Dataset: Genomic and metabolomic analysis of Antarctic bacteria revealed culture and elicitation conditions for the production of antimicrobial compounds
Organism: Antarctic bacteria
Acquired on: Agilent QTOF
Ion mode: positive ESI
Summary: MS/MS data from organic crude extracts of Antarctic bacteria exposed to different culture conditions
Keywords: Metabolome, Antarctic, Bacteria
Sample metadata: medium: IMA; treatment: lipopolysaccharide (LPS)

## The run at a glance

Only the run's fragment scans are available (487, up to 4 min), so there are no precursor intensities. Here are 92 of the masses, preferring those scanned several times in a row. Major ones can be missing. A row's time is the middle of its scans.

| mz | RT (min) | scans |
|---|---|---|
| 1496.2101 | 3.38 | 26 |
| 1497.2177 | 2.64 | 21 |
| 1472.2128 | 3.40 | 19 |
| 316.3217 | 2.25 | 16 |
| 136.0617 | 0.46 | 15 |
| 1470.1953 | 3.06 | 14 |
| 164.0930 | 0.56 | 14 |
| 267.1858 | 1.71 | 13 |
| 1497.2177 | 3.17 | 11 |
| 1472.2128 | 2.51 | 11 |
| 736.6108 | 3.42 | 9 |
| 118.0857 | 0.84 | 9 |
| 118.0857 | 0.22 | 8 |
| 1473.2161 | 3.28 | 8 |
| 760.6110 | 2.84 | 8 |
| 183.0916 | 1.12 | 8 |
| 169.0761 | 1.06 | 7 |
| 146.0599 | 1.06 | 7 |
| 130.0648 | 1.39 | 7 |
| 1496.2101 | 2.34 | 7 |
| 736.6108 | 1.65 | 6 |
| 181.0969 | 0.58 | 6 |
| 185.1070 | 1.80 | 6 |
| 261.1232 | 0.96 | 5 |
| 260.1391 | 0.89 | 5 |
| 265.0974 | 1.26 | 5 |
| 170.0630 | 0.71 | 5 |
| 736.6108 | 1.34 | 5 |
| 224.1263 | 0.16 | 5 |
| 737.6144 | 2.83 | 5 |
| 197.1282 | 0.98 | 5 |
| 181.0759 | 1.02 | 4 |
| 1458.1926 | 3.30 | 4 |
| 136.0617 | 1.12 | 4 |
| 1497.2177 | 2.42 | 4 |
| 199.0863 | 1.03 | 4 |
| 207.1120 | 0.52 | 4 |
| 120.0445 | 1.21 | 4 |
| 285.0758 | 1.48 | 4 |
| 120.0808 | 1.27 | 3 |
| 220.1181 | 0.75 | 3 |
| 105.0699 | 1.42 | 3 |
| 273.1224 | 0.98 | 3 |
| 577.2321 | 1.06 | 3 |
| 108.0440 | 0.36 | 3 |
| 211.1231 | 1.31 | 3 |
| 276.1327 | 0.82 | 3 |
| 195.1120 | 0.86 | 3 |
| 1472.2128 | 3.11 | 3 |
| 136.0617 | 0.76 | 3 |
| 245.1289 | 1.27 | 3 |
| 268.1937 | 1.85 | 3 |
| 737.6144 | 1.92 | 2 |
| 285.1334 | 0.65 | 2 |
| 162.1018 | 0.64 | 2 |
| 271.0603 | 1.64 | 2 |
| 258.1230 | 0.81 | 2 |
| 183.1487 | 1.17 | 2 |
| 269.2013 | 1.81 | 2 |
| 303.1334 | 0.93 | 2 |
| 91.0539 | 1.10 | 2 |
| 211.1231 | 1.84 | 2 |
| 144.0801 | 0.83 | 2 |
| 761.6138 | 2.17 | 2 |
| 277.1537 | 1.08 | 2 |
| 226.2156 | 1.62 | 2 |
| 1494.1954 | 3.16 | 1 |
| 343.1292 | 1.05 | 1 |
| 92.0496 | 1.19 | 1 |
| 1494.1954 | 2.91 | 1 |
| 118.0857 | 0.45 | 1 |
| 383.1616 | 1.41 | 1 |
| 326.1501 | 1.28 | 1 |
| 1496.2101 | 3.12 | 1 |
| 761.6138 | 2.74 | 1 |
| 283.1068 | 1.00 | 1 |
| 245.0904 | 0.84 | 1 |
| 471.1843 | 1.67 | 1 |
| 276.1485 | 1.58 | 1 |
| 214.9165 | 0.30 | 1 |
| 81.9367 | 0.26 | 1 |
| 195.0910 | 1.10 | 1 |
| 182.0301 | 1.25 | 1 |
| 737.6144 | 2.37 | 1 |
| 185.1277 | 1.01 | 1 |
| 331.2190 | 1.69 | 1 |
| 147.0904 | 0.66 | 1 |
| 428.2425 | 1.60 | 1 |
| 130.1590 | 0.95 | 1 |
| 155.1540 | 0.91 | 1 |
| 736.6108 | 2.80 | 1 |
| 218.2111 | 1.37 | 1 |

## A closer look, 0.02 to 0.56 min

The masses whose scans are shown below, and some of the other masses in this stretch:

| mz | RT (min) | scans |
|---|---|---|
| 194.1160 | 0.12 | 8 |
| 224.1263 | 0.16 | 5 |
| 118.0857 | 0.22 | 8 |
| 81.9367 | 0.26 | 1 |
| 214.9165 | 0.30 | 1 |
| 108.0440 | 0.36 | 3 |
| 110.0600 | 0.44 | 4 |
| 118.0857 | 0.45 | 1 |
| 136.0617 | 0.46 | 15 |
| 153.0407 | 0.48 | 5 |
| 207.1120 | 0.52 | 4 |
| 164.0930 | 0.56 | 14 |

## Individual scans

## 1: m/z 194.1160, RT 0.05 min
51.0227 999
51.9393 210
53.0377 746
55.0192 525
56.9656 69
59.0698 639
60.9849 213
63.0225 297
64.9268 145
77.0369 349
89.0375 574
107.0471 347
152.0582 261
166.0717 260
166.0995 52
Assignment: Best ion formula, uncertain: C11H16NO2+.
Annotated peaks: 51.0227: C4H3+; 53.0377: C4H5+; 55.0192: C3H3O+; 63.0225: C5H3+; 77.0369: C6H5+; 89.0375: C7H5+

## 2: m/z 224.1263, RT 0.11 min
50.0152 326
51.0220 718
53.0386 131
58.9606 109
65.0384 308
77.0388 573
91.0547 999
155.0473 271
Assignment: Ion formula C12H18NO3+; adduct and structure open. This scan alone may not settle the call.
Annotated peaks: 51.0220: C4H3+; 53.0386: C4H5+; 65.0384: C5H5+; 77.0388: C6H5+; 91.0547: C7H7+

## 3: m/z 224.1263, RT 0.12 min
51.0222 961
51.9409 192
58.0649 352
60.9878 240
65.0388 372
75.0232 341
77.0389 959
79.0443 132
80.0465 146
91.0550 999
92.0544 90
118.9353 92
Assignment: Ion formula C12H18NO3+; adduct and structure open. This scan alone may not settle the call.
Annotated peaks: 51.0222: C4H3+; 58.0649: C3H8N+; 65.0388: C5H5+; 77.0389: C6H5+; 91.0550: C7H7+

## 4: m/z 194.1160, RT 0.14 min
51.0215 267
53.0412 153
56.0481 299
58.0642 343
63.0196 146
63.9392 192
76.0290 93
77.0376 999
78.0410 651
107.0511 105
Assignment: Likely formula C11H15NO2 ([M+H]+, ion C11H16NO2+).
Annotated peaks: 51.0215: C4H3+; 56.0481: C3H6N+; 58.0642: C3H8N+; 77.0376: C6H5+

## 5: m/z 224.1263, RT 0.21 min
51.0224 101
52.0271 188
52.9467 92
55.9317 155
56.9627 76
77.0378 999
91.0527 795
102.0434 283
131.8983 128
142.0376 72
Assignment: Ion formula C12H18NO3+; adduct and structure open. This scan alone may not settle the call.
Annotated peaks: 51.0224: C4H3+; 77.0378: C6H5+; 91.0527: C7H7+

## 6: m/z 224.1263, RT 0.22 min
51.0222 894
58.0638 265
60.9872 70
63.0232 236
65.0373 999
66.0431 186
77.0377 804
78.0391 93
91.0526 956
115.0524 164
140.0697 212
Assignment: Ion formula C12H18NO3+; adduct and structure open. This scan alone may not settle the call.
Annotated peaks: 51.0222: C4H3+; 58.0638: C3H8N+; 63.0232: C5H3+; 65.0373: C5H5+; 77.0377: C6H5+; 91.0526: C7H7+; 115.0524: C9H7+; 140.0697: C7H10NO2+ loss of C5H8O

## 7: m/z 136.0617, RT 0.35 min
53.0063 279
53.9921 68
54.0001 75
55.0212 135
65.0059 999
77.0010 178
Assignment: Best ion formula, uncertain: C5H6N5+. This scan alone may not settle the call. Much of the strong signal is not assigned to this ion.

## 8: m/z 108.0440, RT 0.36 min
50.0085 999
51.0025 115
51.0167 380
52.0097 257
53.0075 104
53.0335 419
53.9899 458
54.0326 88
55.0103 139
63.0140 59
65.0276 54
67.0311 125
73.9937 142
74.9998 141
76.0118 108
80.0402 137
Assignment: Best ion formula, uncertain: C6H6NO+. This scan alone may not settle the call. Much of the strong signal is not assigned to this ion.

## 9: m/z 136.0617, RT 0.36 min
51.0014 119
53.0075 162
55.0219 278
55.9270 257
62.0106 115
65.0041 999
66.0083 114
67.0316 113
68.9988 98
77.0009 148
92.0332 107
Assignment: Best ion formula, uncertain: C5H6N5+. This scan alone may not settle the call. Much of the strong signal is not assigned to this ion.

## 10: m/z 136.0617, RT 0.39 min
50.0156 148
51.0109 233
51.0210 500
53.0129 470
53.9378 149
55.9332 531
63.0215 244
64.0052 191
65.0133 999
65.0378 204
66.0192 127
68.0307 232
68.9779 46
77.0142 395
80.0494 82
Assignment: Ion formula C5H6N5+; adduct and structure open. This scan alone may not settle the call.
Annotated peaks: 53.0129: C2HN2+ loss of C3H5N3; 65.0133: C3HN2+ loss of C2H5N3; 77.0142: C4HN2+ loss of CH5N3

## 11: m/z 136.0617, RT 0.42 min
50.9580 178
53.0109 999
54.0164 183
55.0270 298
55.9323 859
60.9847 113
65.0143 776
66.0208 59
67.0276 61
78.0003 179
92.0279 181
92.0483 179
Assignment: Ion formula C5H6N5+; adduct and structure open. This scan alone may not settle the call. Much of the strong signal is not assigned to this ion.

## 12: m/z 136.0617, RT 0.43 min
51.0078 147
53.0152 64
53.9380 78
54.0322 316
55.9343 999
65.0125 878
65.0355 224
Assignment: Ion formula C5H6N5+; adduct and structure open. Much of the strong signal is not assigned to this ion.

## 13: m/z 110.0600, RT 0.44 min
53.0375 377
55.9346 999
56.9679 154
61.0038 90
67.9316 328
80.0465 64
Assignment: Ion formula C6H8NO+; adduct and structure open. Much of the strong signal is not assigned to this ion.

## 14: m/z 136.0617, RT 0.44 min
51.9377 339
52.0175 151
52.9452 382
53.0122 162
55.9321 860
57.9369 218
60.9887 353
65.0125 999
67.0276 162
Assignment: Ion formula C5H6N5+; adduct and structure open. Much of the strong signal is not assigned to this ion.

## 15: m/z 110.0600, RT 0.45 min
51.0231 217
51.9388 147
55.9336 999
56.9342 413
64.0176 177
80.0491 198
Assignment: Likely formula C6H7NO ([M+H]+, ion C6H8NO+). Much of the strong signal is not assigned to this ion.

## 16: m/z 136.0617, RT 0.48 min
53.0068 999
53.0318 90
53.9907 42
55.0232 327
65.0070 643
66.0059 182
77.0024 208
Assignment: Best ion formula, uncertain: C5H6N5+. This scan alone may not settle the call. Much of the strong signal is not assigned to this ion.

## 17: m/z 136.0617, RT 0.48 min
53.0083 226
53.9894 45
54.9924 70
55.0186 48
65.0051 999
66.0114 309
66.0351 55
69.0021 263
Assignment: Best ion formula, uncertain: C5H6N5+. This scan alone may not settle the call. Much of the strong signal is not assigned to this ion.

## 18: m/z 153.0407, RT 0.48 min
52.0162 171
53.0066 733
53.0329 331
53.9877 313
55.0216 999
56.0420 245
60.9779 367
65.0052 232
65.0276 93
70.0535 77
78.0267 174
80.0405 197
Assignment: Best ion formula, uncertain: C5H5N4O2+. This scan alone may not settle the call. Much of the strong signal is not assigned to this ion.

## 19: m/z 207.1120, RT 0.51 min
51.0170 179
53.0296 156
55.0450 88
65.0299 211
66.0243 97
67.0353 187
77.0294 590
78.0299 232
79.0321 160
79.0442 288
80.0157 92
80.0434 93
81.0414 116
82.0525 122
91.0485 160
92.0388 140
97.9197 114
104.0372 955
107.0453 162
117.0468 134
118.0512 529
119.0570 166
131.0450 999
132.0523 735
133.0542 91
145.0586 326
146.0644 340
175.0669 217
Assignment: Best ion formula, uncertain: C11H15N2O2+. This scan alone may not settle the call. Much of the strong signal is not assigned to this ion.

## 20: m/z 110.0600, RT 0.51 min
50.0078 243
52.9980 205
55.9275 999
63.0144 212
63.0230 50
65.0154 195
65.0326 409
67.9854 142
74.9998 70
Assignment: Ion formula C6H8NO+; adduct and structure open. This scan alone may not settle the call. Much of the strong signal is not assigned to this ion.

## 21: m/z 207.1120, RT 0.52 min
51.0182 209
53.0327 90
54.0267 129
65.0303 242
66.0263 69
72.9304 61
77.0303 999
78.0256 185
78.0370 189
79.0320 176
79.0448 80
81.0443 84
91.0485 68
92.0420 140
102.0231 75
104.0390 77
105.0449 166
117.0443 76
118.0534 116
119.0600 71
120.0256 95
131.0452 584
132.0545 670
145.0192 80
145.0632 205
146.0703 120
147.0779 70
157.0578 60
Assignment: Best ion formula, uncertain: C11H15N2O2+. This scan alone may not settle the call. Much of the strong signal is not assigned to this ion.

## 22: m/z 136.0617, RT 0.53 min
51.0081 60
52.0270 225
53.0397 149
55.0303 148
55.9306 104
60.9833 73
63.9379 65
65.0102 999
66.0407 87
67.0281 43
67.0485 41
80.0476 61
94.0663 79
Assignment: Ion formula C5H6N5+; adduct and structure open. Much of the strong signal is not assigned to this ion.

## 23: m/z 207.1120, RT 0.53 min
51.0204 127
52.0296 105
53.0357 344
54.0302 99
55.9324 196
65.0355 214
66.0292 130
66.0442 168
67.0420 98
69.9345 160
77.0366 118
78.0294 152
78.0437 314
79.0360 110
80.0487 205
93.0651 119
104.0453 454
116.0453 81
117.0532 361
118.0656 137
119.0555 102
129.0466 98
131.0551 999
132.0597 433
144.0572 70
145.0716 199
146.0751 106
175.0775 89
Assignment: Likely formula C11H14N2O2 ([M+H]+, ion C11H15N2O2+). Much of the strong signal is not assigned to this ion.

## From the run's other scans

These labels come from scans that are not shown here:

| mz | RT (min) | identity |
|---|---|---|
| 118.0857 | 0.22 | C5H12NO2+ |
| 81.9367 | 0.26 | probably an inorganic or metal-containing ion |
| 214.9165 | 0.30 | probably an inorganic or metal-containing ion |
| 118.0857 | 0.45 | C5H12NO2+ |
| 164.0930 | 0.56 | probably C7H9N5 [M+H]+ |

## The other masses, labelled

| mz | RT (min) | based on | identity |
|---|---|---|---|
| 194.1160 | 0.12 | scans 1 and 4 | probably C11H15NO2 [M+H]+ |
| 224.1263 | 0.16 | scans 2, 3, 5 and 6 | probably C12H18NO3+ |
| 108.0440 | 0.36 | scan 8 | tentatively C6H6NO+ (the spectrum may be mixed) |
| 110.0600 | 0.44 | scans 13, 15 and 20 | probably C6H7NO [M+H]+ (the spectrum may be mixed) |
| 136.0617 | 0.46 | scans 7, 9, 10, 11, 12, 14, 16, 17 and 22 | tentatively C5H6N5+ (the spectrum may be mixed) |
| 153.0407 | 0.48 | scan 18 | tentatively C5H5N4O2+ (the spectrum may be mixed) |
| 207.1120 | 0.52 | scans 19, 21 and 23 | probably C11H14N2O2 [M+H]+ (the spectrum may be mixed) |